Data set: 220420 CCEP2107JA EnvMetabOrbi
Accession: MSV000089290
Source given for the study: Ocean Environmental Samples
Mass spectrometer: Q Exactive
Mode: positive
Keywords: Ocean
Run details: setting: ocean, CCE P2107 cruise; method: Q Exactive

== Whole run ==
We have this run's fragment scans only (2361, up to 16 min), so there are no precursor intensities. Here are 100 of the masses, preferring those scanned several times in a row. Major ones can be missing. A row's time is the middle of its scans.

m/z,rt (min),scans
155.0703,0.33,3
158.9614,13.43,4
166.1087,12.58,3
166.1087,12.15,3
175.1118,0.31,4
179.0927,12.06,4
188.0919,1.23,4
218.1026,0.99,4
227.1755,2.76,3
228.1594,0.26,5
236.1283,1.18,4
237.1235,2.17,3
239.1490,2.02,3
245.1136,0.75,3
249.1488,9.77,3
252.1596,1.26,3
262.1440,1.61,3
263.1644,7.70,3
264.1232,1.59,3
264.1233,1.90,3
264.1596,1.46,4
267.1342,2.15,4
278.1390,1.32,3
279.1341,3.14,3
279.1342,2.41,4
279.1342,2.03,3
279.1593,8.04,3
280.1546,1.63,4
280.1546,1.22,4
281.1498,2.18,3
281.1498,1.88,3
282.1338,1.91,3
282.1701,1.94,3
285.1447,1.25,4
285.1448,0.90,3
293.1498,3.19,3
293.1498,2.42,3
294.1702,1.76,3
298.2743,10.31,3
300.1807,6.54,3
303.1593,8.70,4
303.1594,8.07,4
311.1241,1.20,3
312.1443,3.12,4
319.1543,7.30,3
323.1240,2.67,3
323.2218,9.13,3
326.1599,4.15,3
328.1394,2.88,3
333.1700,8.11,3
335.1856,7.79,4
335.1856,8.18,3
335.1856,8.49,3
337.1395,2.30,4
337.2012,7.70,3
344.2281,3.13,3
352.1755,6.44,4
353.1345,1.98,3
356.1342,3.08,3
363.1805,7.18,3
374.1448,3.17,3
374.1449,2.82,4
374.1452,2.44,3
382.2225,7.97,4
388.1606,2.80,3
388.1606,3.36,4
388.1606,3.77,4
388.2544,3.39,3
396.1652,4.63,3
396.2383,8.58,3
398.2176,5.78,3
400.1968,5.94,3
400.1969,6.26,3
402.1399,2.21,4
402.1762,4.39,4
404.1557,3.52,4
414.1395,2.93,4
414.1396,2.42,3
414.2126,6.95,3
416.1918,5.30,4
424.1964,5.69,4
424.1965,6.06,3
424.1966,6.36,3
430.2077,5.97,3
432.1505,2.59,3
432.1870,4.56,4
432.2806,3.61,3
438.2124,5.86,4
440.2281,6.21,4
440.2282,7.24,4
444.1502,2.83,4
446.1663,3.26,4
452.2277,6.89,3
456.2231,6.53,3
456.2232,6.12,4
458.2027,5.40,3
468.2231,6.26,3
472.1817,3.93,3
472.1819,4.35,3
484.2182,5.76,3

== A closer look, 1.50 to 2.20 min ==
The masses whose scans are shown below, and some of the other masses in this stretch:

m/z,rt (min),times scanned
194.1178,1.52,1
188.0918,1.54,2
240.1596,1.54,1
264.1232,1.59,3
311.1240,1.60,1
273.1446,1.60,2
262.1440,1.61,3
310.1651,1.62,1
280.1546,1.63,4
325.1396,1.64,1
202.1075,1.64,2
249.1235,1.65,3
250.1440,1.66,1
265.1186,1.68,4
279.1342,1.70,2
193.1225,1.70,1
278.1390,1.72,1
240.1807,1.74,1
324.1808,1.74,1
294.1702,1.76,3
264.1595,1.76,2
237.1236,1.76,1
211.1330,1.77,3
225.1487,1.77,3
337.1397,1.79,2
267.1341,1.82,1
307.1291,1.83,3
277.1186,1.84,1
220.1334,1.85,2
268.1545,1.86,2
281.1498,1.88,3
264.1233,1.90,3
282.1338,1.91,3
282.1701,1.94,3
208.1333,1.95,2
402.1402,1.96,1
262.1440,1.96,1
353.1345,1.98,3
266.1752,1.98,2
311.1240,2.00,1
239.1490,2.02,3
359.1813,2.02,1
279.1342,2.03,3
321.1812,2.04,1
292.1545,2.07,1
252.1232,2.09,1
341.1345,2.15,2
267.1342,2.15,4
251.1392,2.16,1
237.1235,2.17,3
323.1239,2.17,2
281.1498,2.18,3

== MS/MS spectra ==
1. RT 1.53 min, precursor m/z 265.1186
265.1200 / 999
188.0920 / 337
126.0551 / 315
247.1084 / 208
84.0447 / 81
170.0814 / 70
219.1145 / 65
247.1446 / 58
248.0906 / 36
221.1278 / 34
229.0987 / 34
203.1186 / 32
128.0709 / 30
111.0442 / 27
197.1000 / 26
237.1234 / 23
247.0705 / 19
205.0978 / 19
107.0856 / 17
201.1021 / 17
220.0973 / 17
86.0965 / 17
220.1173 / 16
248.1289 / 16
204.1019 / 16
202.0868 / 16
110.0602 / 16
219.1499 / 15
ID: Composition C13H17N2O4+; not identified further. May be an in-source fragment.
Peak assignments:
- 265.1200 = C13H17N2O4+ (precursor)
- 247.1084 = C13H15N2O3+ loss of H2O
- 237.1234 = C12H17N2O3+ loss of CO
- 221.1278 = C12H17N2O2+ loss of CO2
- 220.0973 = C12H14NO3+ loss of CH3NO
- 205.0978 = C11H13N2O2+ loss of C2H4O2
- 204.1019 = C12H14NO2+ loss of CH3NO2
- 203.1186 = C12H15N2O+ loss of CH2O3
- 202.0868 = C12H12NO2+ loss of CH5NO2
- 201.1021 = C12H13N2O+ loss of CH2O2 + H2O
- 188.0920 = C8H14NO4+ loss of C5H3N
- 170.0814 = C8H12NO3+ loss of C5H5NO
- 128.0709 = C6H10NO2+
- 126.0551 = C6H8NO2+
- 111.0442 = C6H7O2+
- 110.0602 = C6H8NO+
- 107.0856 = C8H11+
- 86.0965 = C5H12N+
- 84.0447 = C4H6NO+

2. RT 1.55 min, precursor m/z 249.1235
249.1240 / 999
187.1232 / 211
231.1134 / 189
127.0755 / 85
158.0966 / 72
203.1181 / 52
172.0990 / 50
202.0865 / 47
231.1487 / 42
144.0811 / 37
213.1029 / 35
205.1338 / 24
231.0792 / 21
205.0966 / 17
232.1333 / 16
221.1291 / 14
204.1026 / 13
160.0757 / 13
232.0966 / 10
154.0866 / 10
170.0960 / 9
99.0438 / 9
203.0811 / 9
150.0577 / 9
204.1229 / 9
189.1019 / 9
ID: Composition C13H17N2O3+; not identified further.
Peak assignments:
- 249.1240 = C13H17N2O3+ (precursor)
- 232.0966 = C13H14NO3+ loss of NH3
- 231.1134 = C13H15N2O2+ loss of H2O
- 221.1291 = C12H17N2O2+ loss of CO
- 213.1029 = C13H13N2O+ loss of 2 H2O
- 205.1338 = C12H17N2O+ loss of CO2
- 205.0966 = C11H13N2O2+ loss of C2H4O
- 204.1026 = C12H14NO2+ loss of CH3NO
- 203.1181 = C12H15N2O+ loss of CH2O2
- 203.0811 = C11H11N2O2+ loss of C2H6O
- 202.0865 = C12H12NO2+ loss of CH5NO
- 189.1019 = C11H13N2O+ loss of C2H4O2
- 187.1232 = C12H15N2+ loss of CH2O3
- 172.0990 = C11H12N2+•
- 170.0960 = C12H12N+ loss of CH5NO3
- 160.0757 = C10H10NO+ loss of C3H7NO2
- 158.0966 = C11H12N+ loss of C2H5NO3
- 154.0866 = C8H12NO2+ loss of C5H5NO
- 144.0811 = C10H10N+
- 127.0755 = C7H11O2+
- 99.0438 = C5H7O2+

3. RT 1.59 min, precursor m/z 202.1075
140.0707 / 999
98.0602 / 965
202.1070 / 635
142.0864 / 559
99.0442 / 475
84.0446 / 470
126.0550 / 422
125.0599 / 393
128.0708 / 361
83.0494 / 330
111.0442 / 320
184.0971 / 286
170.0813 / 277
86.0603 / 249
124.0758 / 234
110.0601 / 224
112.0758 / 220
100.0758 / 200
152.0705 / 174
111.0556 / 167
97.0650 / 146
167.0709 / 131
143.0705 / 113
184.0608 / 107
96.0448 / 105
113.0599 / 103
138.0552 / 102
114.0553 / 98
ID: Composition C9H16NO4+; not identified further.
Peak assignments:
- 202.1070 = C9H16NO4+ (precursor)
- 184.0971 = C9H14NO3+ loss of H2O
- 170.0813 = C8H12NO3+ loss of CH4O
- 167.0709 = C9H11O3+ loss of H2O + NH3
- 152.0705 = C8H10NO2+
- 143.0705 = C7H11O3+ loss of C2H5NO
- 142.0864 = C7H12NO2+ loss of C2H4O2
- 140.0707 = C7H10NO2+ loss of C2H6O2
- 138.0552 = C7H8NO2+
- 128.0708 = C6H10NO2+ loss of C3H6O2
- 126.0550 = C6H8NO2+ loss of C3H8O2
- 125.0599 = C7H9O2+ loss of C2H7NO2
- 124.0758 = C7H10NO+ loss of C2H6O3
- 114.0553 = C5H8NO2+ loss of C4H8O2
- 113.0599 = C6H9O2+ loss of C3H7NO2
- 112.0758 = C6H10NO+ loss of C3H6O3
- 111.0442 = C6H7O2+ loss of C3H9NO2
- 110.0601 = C6H8NO+ loss of C3H8O3
- 100.0758 = C5H10NO+
- 99.0442 = C5H7O2+
- 98.0602 = C5H8NO+
- 97.0650 = C6H9O+
- 96.0448 = C5H6NO+
- 86.0603 = C4H8NO+
- 84.0446 = C4H6NO+
- 83.0494 = C5H7O+

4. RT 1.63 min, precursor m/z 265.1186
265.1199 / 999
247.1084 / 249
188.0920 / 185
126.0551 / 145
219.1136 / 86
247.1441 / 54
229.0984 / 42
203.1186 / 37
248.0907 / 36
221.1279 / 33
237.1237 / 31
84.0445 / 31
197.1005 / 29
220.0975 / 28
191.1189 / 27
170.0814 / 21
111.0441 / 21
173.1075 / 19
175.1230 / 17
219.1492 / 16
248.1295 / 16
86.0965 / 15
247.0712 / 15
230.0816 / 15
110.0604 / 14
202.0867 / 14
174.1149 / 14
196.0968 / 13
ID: Composition C13H17N2O4+; not identified further. May be an in-source fragment.
Peak assignments:
- 265.1199 = C13H17N2O4+ (precursor)
- 247.1084 = C13H15N2O3+ loss of H2O
- 237.1237 = C12H17N2O3+ loss of CO
- 230.0816 = C13H12NO3+ loss of H2O + NH3
- 229.0984 = C13H13N2O2+ loss of 2 H2O
- 221.1279 = C12H17N2O2+ loss of CO2
- 220.0975 = C12H14NO3+ loss of CH3NO
- 219.1136 = C12H15N2O2+ loss of CH2O2
- 203.1186 = C12H15N2O+ loss of CH2O3
- 202.0867 = C12H12NO2+ loss of CH5NO2
- 196.0968 = C10H14NO3+ loss of C3H3NO
- 191.1189 = C11H15N2O+ loss of C2H2O3
- 188.0920 = C8H14NO4+ loss of C5H3N
- 175.1230 = C11H15N2+ loss of C2H2O4
- 173.1075 = C11H13N2+ loss of C2H4O4
- 170.0814 = C8H12NO3+ loss of C5H5NO
- 126.0551 = C6H8NO2+
- 111.0441 = C6H7O2+
- 110.0604 = C6H8NO+
- 86.0965 = C5H12N+
- 84.0445 = C4H6NO+

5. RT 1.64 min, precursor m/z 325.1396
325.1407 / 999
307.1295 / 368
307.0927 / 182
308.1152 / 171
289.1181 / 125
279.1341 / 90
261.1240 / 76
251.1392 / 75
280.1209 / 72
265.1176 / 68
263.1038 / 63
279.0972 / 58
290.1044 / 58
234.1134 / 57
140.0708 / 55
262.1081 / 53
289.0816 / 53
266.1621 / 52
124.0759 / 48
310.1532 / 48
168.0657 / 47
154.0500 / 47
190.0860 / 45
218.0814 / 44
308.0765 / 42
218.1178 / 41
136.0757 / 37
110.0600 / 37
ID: Composition C15H21N2O6+; not identified further.
Peak assignments:
- 325.1407 = C15H21N2O6+ (precursor)
- 307.1295 = C15H19N2O5+ loss of H2O
- 289.1181 = C15H17N2O4+ loss of 2 H2O
- 279.1341 = C14H19N2O4+ loss of CH2O2
- 279.0972 = C13H15N2O5+ loss of C2H6O
- 265.1176 = C13H17N2O4+ loss of C2H4O2
- 263.1038 = C13H15N2O4+ loss of C2H6O2
- 262.1081 = C14H16NO4+ loss of CH5NO2
- 261.1240 = C14H17N2O3+ loss of CH2O2 + H2O
- 251.1392 = C13H19N2O3+ loss of C2H2O3
- 234.1134 = C13H16NO3+ loss of C2H5NO3
- 218.1178 = C13H16NO2+
- 218.0814 = C12H12NO3+
- 190.0860 = C11H12NO2+
- 168.0657 = C8H10NO3+
- 154.0500 = C7H8NO3+
- 140.0708 = C7H10NO2+
- 136.0757 = C8H10NO+
- 124.0759 = C7H10NO+
- 110.0600 = C6H8NO+

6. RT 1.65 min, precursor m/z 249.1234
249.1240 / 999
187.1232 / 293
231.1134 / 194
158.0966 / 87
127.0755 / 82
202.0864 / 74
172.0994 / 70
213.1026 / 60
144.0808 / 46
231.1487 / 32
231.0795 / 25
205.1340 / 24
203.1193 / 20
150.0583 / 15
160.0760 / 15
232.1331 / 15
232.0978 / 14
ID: Composition C13H17N2O3+; not identified further.
Peak assignments:
- 249.1240 = C13H17N2O3+ (precursor)
- 232.0978 = C13H14NO3+ loss of NH3
- 231.1134 = C13H15N2O2+ loss of H2O
- 213.1026 = C13H13N2O+ loss of 2 H2O
- 205.1340 = C12H17N2O+ loss of CO2
- 202.0864 = C12H12NO2+ loss of CH5NO
- 187.1232 = C12H15N2+ loss of CH2O3
- 172.0994 = C11H12N2+•
- 160.0760 = C10H10NO+ loss of C3H7NO2
- 158.0966 = C11H12N+ loss of C2H5NO3
- 144.0808 = C10H10N+
- 127.0755 = C7H11O2+

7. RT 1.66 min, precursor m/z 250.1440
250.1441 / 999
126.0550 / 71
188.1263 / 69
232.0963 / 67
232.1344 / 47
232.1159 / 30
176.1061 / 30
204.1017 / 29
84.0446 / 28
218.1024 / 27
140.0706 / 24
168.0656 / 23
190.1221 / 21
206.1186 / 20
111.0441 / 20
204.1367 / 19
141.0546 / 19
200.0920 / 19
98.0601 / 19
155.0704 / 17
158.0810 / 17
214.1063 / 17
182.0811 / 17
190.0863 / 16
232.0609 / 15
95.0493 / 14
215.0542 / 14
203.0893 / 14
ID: Composition C14H20NO3+; not identified further.
Peak assignments:
- 250.1441 = C14H20NO3+ (precursor)
- 232.1344 = C14H18NO2+ loss of H2O
- 206.1186 = C12H16NO2+ loss of C2H4O
- 204.1017 = C12H14NO2+ loss of C2H6O
- 190.1221 = C12H16NO+ loss of C2H4O2
- 190.0863 = C11H12NO2+ loss of C3H8O
- 182.0811 = C9H12NO3+ loss of C5H8
- 168.0656 = C8H10NO3+ loss of C6H10
- 158.0810 = C7H12NO3+ loss of C7H8
- 155.0704 = C8H11O3+ loss of C6H9N
- 141.0546 = C7H9O3+
- 140.0706 = C7H10NO2+
- 126.0550 = C6H8NO2+
- 111.0441 = C6H7O2+
- 98.0601 = C5H8NO+
- 95.0493 = C6H7O+
- 84.0446 = C4H6NO+

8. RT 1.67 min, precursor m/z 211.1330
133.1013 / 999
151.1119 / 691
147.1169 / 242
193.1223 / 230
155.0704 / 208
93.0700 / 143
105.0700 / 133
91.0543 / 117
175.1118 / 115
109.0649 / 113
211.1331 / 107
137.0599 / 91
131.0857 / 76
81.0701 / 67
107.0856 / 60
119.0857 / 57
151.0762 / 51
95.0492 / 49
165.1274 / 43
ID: Neutral formula C12H18O3 ([M+H]+); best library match Jasmonic acid, SMILES CCC=CCC1C(=O)CCC1CC(=O)O. Class: Lipids and lipid-like molecules / Fatty Acyls.
Peak assignments:
- 211.1331 = C12H19O3+ (precursor)
- 193.1223 = C12H17O2+ loss of H2O
- 175.1118 = C12H15O+ loss of 2 H2O
- 165.1274 = C11H17O+ loss of CH2O2
- 155.0704 = C8H11O3+ (piece *CC1C(=O)CCC1CC(=O)O)
- 151.1119 = C10H15O+ (piece *C1CCC(=O)C1CC=CCC)
- 151.0762 = C9H11O2+ loss of C3H8O
- 147.1169 = C11H15+ loss of CH2O2 + H2O
- 137.0599 = C8H9O2+ loss of C4H10O
- 131.0857 = C10H11+
- 119.0857 = C9H11+ loss of C3H8O3
- 109.0649 = C7H9O+
- 107.0856 = C8H11+
- 105.0700 = C8H9+
- 95.0492 = C6H7O+
- 93.0700 = C7H9+
- 91.0543 = C7H7+
- 81.0701 = C6H9+

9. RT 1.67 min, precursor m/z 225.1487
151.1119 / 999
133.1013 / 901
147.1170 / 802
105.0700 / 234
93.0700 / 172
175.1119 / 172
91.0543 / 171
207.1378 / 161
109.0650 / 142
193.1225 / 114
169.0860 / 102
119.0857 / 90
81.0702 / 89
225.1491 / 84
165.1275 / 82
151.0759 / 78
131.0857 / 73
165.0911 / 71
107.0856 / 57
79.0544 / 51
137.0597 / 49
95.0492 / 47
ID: Composition C13H21O3+; not identified further.
Peak assignments:
- 225.1491 = C13H21O3+ (precursor)
- 207.1378 = C13H19O2+ loss of H2O
- 193.1225 = C12H17O2+ loss of CH4O
- 175.1119 = C12H15O+
- 169.0860 = C9H13O3+ loss of C4H8
- 165.1275 = C11H17O+ loss of C2H4O2
- 165.0911 = C10H13O2+ loss of C3H8O
- 151.1119 = C10H15O+ loss of C3H6O2
- 151.0759 = C9H11O2+ loss of C4H10O
- 147.1170 = C11H15+ loss of C2H6O3
- 137.0597 = C8H9O2+ loss of C5H12O
- 131.0857 = C10H11+
- 119.0857 = C9H11+
- 109.0650 = C7H9O+
- 107.0856 = C8H11+
- 105.0700 = C8H9+
- 95.0492 = C6H7O+
- 93.0700 = C7H9+
- 91.0543 = C7H7+
- 81.0702 = C6H9+
- 79.0544 = C6H7+

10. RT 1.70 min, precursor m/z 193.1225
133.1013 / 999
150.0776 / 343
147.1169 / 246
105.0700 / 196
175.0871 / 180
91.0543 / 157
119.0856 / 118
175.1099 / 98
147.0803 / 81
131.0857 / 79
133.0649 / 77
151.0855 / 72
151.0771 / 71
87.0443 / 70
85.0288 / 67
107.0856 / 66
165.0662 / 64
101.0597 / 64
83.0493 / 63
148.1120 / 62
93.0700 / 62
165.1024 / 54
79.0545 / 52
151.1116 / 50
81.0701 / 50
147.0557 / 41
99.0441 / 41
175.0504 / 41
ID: Composition C12H17O2+; not identified further.
Ranked candidates for C12H18O3 [M+H-H2O]+:
- Jasmonic acid, CCC=CCC1C(=O)CCC1CC(=O)O 24%
- something else 76%
Peak assignments:
- 151.1116 = C10H15O+ loss of C2H2O
- 147.1169 = C11H15+ loss of CH2O2
- 147.0803 = C10H11O+ loss of C2H6O
- 133.0649 = C9H9O+ loss of C3H8O
- 131.0857 = C10H11+ loss of C2H6O2
- 119.0856 = C9H11+ loss of C3H6O2
- 107.0856 = C8H11+ loss of C4H6O2
- 105.0700 = C8H9+ loss of C4H8O2
- 101.0597 = C5H9O2+ loss of C7H8
- 99.0441 = C5H7O2+ loss of C7H10
- 93.0700 = C7H9+
- 91.0543 = C7H7+
- 87.0443 = C4H7O2+
- 85.0288 = C4H5O2+
- 83.0493 = C5H7O+
- 81.0701 = C6H9+
- 79.0545 = C6H7+

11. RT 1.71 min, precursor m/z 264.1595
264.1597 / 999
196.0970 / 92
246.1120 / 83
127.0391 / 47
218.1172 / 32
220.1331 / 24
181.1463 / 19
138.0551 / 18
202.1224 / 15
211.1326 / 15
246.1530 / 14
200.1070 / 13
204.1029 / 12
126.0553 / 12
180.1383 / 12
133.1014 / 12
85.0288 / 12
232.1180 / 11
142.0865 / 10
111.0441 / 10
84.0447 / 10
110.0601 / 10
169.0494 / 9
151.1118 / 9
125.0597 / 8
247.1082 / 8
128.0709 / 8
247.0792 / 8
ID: Composition C15H22NO3+; not identified further.
Peak assignments:
- 264.1597 = C15H22NO3+ (precursor)
- 220.1331 = C13H18NO2+ loss of C2H4O
- 218.1172 = C13H16NO2+ loss of C2H6O
- 211.1326 = C12H19O3+ loss of C3H3N
- 204.1029 = C12H14NO2+ loss of C3H8O
- 202.1224 = C13H16NO+ loss of C2H6O2
- 200.1070 = C13H14NO+
- 196.0970 = C10H14NO3+ loss of C5H8
- 180.1383 = C11H18NO+ loss of C4H4O2
- 151.1118 = C10H15O+
- 142.0865 = C7H12NO2+
- 138.0551 = C7H8NO2+
- 128.0709 = C6H10NO2+
- 127.0391 = C6H7O3+
- 126.0553 = C6H8NO2+
- 125.0597 = C7H9O2+
- 111.0441 = C6H7O2+
- 110.0601 = C6H8NO+
- 85.0288 = C4H5O2+
- 84.0447 = C4H6NO+

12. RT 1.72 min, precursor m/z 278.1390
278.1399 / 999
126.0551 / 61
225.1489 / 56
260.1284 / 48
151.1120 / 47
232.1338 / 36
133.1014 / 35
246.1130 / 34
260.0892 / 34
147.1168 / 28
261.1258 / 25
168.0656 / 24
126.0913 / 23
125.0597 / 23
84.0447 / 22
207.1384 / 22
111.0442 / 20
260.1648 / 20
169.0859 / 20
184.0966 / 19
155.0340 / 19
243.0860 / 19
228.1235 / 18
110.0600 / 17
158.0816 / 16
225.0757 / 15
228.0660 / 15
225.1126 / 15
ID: Composition C15H20NO4+; not identified further.
Peak assignments:
- 278.1399 = C15H20NO4+ (precursor)
- 260.1284 = C15H18NO3+ loss of H2O
- 246.1130 = C14H16NO3+ loss of CH4O
- 232.1338 = C14H18NO2+ loss of CH2O2
- 228.1235 = C11H18NO4+ loss of C4H2
- 225.1126 = C12H17O4+ loss of C3H3N
- 207.1384 = C13H19O2+ loss of C2HNO2
- 184.0966 = C9H14NO3+ loss of C6H6O
- 169.0859 = C9H13O3+
- 168.0656 = C8H10NO3+
- 158.0816 = C7H12NO3+
- 155.0340 = C7H7O4+
- 151.1120 = C10H15O+
- 147.1168 = C11H15+
- 126.0913 = C7H12NO+
- 126.0551 = C6H8NO2+
- 125.0597 = C7H9O2+
- 111.0442 = C6H7O2+
- 110.0600 = C6H8NO+
- 84.0447 = C4H6NO+

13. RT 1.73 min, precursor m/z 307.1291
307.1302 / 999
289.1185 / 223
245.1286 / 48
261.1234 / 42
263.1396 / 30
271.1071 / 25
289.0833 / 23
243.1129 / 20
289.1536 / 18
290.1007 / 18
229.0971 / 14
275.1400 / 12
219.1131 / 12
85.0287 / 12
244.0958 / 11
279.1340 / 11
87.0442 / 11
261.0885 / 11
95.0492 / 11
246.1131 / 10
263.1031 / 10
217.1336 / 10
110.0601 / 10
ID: Composition C15H19N2O5+; not identified further.
Peak assignments:
- 307.1302 = C15H19N2O5+ (precursor)
- 289.1185 = C15H17N2O4+ loss of H2O
- 279.1340 = C14H19N2O4+ loss of CO
- 271.1071 = C15H15N2O3+ loss of 2 H2O
- 263.1396 = C14H19N2O3+ loss of CO2
- 263.1031 = C13H15N2O4+ loss of C2H4O
- 261.1234 = C14H17N2O3+ loss of CH2O2
- 246.1131 = C14H16NO3+ loss of CH3NO2
- 245.1286 = C14H17N2O2+ loss of CH2O3
- 243.1129 = C14H15N2O2+ loss of CH2O2 + H2O
- 229.0971 = C13H13N2O2+ loss of C2H6O3
- 219.1131 = C12H15N2O2+ loss of C3H4O3
- 217.1336 = C13H17N2O+ loss of C2H2O4
- 110.0601 = C6H8NO+
- 95.0492 = C6H7O+
- 87.0442 = C4H7O2+
- 85.0287 = C4H5O2+

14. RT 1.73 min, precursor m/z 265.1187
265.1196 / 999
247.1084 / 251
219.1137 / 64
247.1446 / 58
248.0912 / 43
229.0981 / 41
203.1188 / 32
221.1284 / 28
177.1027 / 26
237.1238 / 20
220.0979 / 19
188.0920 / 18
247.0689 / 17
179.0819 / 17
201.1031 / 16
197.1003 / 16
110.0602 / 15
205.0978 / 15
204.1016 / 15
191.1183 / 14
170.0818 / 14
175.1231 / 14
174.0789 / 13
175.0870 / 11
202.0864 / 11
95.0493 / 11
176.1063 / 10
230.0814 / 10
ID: Composition C13H17N2O4+; not identified further.
Peak assignments:
- 265.1196 = C13H17N2O4+ (precursor)
- 248.0912 = C13H14NO4+ loss of NH3
- 247.1084 = C13H15N2O3+ loss of H2O
- 237.1238 = C12H17N2O3+ loss of CO
- 230.0814 = C13H12NO3+ loss of H2O + NH3
- 229.0981 = C13H13N2O2+ loss of 2 H2O
- 221.1284 = C12H17N2O2+ loss of CO2
- 220.0979 = C12H14NO3+ loss of CH3NO
- 219.1137 = C12H15N2O2+ loss of CH2O2
- 205.0978 = C11H13N2O2+ loss of C2H4O2
- 204.1016 = C12H14NO2+ loss of CH3NO2
- 203.1188 = C12H15N2O+ loss of CH2O3
- 202.0864 = C12H12NO2+ loss of CH5NO2
- 201.1031 = C12H13N2O+ loss of CH2O2 + H2O
- 191.1183 = C11H15N2O+ loss of C2H2O3
- 188.0920 = C8H14NO4+ loss of C5H3N
- 179.0819 = C9H11N2O2+ loss of C4H6O2
- 177.1027 = C10H13N2O+ loss of C3H4O3
- 176.1063 = C11H14NO+ loss of C2H3NO3
- 175.1231 = C11H15N2+ loss of C2H2O4
- 175.0870 = C10H11N2O+ loss of C3H6O3
- 170.0818 = C8H12NO3+ loss of C5H5NO
- 110.0602 = C6H8NO+
- 95.0493 = C6H7O+

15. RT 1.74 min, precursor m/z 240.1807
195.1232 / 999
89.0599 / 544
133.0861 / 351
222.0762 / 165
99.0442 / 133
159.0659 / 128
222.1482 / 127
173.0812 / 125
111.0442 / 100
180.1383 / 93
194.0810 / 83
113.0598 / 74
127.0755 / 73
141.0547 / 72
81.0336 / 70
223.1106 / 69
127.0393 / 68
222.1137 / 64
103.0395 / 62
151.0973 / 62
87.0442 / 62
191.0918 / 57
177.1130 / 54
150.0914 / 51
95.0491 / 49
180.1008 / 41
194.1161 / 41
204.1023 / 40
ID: Likely formula C10H22O5 ([M+NH4]+, ion C10H26NO5+).
Peak assignments:
- 195.1232 = C8H19O5+ loss of C2H7N
- 177.1130 = C8H17O4+
- 151.0973 = C6H15O4+ loss of C4H11NO
- 127.0755 = C7H11O2+
- 113.0598 = C6H9O2+
- 111.0442 = C6H7O2+
- 103.0395 = C4H7O3+
- 99.0442 = C5H7O2+
- 95.0491 = C6H7O+
- 89.0599 = C4H9O2+
- 87.0442 = C4H7O2+
- 81.0336 = C5H5O+

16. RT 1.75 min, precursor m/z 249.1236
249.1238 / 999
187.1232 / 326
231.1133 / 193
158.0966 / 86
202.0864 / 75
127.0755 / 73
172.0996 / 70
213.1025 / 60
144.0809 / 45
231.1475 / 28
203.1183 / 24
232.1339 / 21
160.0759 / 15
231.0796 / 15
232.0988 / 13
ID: Composition C13H17N2O3+; not identified further.
Peak assignments:
- 249.1238 = C13H17N2O3+ (precursor)
- 231.1133 = C13H15N2O2+ loss of H2O
- 213.1025 = C13H13N2O+ loss of 2 H2O
- 203.1183 = C12H15N2O+ loss of CH2O2
- 202.0864 = C12H12NO2+ loss of CH5NO
- 187.1232 = C12H15N2+ loss of CH2O3
- 172.0996 = C11H12N2+•
- 160.0759 = C10H10NO+ loss of C3H7NO2
- 158.0966 = C11H12N+ loss of C2H5NO3
- 144.0809 = C10H10N+
- 127.0755 = C7H11O2+

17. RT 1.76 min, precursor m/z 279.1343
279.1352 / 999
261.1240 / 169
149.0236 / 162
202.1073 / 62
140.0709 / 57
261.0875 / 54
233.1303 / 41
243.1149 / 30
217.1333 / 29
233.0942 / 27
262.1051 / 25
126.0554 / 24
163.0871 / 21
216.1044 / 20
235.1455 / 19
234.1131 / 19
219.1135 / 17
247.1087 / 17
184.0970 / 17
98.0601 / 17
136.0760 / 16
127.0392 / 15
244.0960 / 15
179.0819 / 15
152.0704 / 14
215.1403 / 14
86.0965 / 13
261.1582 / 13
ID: Composition C14H19N2O4+; not identified further.
Peak assignments:
- 279.1352 = C14H19N2O4+ (precursor)
- 261.1240 = C14H17N2O3+ loss of H2O
- 247.1087 = C13H15N2O3+ loss of CH4O
- 234.1131 = C13H16NO3+ loss of CH3NO
- 219.1135 = C12H15N2O2+ loss of C2H4O2
- 217.1333 = C13H17N2O+ loss of CH2O3
- 202.1073 = C9H16NO4+ loss of C5H3N
- 184.0970 = C9H14NO3+ loss of C5H5NO
- 179.0819 = C9H11N2O2+
- 163.0871 = C9H11N2O+
- 152.0704 = C8H10NO2+
- 149.0236 = C8H5O3+
- 140.0709 = C7H10NO2+
- 136.0760 = C8H10NO+
- 127.0392 = C6H7O3+
- 126.0554 = C6H8NO2+
- 98.0601 = C5H8NO+
- 86.0965 = C5H12N+

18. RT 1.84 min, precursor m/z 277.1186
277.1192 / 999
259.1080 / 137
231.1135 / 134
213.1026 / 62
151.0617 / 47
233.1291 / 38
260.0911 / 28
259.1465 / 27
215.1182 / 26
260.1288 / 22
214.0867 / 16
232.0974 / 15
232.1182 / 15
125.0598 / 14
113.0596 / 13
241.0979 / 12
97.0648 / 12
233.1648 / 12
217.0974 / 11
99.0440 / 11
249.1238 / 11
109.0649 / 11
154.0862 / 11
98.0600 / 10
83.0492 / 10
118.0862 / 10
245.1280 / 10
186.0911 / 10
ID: Composition C14H17N2O4+; not identified further.
Peak assignments:
- 277.1192 = C14H17N2O4+ (precursor)
- 260.0911 = C14H14NO4+ loss of NH3
- 259.1080 = C14H15N2O3+ loss of H2O
- 249.1238 = C13H17N2O3+ loss of CO
- 241.0979 = C14H13N2O2+ loss of 2 H2O
- 233.1291 = C13H17N2O2+ loss of CO2
- 232.0974 = C13H14NO3+ loss of CH3NO
- 231.1135 = C13H15N2O2+ loss of CH2O2
- 217.0974 = C12H13N2O2+ loss of C2H4O2
- 215.1182 = C13H15N2O+ loss of CH2O3
- 214.0867 = C13H12NO2+ loss of CH5NO2
- 213.1026 = C13H13N2O+ loss of CH2O2 + H2O
- 186.0911 = C12H12NO+ loss of C2H5NO3
- 154.0862 = C8H12NO2+
- 125.0598 = C7H9O2+
- 118.0862 = C5H12NO2+
- 113.0596 = C6H9O2+
- 109.0649 = C7H9O+
- 99.0440 = C5H7O2+
- 98.0600 = C5H8NO+
- 97.0648 = C6H9O+
- 83.0492 = C5H7O+

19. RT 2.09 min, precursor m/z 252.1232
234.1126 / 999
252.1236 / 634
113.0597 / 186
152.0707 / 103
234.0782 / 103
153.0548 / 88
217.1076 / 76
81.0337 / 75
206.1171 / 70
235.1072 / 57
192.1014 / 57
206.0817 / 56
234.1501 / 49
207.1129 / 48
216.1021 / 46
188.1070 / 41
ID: Likely formula C13H17NO4 ([M+H]+, ion C13H18NO4+). A better scan would help confirm this.
Peak assignments:
- 252.1236 = C13H18NO4+ (precursor)
- 234.1126 = C13H16NO3+ loss of H2O
- 216.1021 = C13H14NO2+ loss of 2 H2O
- 206.1171 = C12H16NO2+ loss of CH2O2
- 206.0817 = C11H12NO3+ loss of C2H6O
- 192.1014 = C11H14NO2+ loss of C2H4O2
- 188.1070 = C12H14NO+ loss of CH2O2 + H2O
- 153.0548 = C8H9O3+ loss of C5H9NO
- 152.0707 = C8H10NO2+
- 113.0597 = C6H9O2+
- 81.0337 = C5H5O+

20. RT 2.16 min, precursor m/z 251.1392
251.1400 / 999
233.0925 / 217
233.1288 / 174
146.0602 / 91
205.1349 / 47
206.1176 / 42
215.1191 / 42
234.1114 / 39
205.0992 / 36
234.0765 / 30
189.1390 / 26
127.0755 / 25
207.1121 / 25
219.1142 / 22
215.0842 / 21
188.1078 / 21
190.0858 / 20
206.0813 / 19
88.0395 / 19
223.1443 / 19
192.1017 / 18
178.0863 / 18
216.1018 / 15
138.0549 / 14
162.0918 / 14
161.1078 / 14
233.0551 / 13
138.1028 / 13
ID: Likely formula C13H18N2O3 ([M+H]+, ion C13H19N2O3+).
Peak assignments:
- 251.1400 = C13H19N2O3+ (precursor)
- 233.1288 = C13H17N2O2+ loss of H2O
- 223.1443 = C12H19N2O2+ loss of CO
- 216.1018 = C13H14NO2+ loss of H2O + NH3
- 215.1191 = C13H15N2O+ loss of 2 H2O
- 207.1121 = C11H15N2O2+ loss of C2H4O
- 206.1176 = C12H16NO2+ loss of CH3NO
- 206.0813 = C11H12NO3+ loss of C2H7N
- 192.1017 = C11H14NO2+ loss of C2H5NO
- 190.0858 = C11H12NO2+ loss of C2H7NO
- 189.1390 = C12H17N2+ loss of CH2O3
- 188.1078 = C12H14NO+ loss of CH5NO2
- 178.0863 = C10H12NO2+ loss of C3H7NO
- 162.0918 = C10H12NO+ loss of C3H7NO2
- 161.1078 = C10H13N2+ loss of C3H6O3
- 146.0602 = C9H8NO+
- 138.0549 = C7H8NO2+
- 127.0755 = C7H11O2+
- 88.0395 = C3H6NO2+

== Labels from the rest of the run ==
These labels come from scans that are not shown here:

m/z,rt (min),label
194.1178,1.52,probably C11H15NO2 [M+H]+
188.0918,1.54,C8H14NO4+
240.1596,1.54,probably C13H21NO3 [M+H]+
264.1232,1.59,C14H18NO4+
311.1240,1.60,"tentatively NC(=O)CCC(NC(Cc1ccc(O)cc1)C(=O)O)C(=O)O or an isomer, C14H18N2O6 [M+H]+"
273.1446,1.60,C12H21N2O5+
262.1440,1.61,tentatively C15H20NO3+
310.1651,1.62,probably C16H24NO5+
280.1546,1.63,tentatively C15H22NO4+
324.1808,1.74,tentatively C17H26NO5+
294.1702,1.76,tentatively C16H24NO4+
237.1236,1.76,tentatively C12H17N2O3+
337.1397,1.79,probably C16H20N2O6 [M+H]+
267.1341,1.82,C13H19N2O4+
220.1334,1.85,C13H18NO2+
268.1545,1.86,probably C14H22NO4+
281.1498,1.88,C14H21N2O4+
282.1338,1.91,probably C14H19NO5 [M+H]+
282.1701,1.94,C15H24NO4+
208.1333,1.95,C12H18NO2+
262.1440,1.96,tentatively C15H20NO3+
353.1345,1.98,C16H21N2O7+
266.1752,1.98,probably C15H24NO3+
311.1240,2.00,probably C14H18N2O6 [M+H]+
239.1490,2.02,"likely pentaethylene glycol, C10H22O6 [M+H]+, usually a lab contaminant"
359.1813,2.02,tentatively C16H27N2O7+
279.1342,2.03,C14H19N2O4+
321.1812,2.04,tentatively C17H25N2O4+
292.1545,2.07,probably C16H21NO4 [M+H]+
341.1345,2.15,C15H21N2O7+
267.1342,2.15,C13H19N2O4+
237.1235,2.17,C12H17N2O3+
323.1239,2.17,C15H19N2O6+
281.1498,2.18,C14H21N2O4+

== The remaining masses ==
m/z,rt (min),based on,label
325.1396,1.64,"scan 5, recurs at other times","C15H21N2O6+ (perhaps background, or a peak's tail)"
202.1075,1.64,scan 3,C9H16NO4+
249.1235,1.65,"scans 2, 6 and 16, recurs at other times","C13H17N2O3+ (perhaps background, or a peak's tail)"
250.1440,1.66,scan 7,C14H20NO3+
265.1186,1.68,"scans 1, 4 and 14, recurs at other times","C13H17N2O4+ (perhaps background, or a peak's tail)"
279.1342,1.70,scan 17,C14H19N2O4+
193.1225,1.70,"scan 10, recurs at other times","C12H17O2+ (perhaps background, or a peak's tail)"
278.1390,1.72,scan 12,C15H20NO4+
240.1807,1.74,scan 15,probably C10H22O5 [M+NH4]+
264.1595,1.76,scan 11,C15H22NO3+
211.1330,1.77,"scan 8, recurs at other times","putatively Jasmonic acid, C12H18O3 [M+H]+ (perhaps background, or a peak's tail)"
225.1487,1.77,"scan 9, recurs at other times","C13H21O3+ (perhaps background, or a peak's tail)"
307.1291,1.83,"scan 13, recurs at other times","C15H19N2O5+ (perhaps background, or a peak's tail)"
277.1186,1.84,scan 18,C14H17N2O4+
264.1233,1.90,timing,probably [M+H-H2O]+ of the molecule that gives 282.1338 (C14H19NO5)
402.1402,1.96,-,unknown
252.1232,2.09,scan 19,probably C13H17NO4 [M+H]+
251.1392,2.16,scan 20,probably C13H18N2O3 [M+H]+

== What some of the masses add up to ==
- At 1.91 min, 2 masses probably come from one molecule, C14H19NO5: 282.1338 [M+H]+ and 264.1233 [M+H-H2O]+.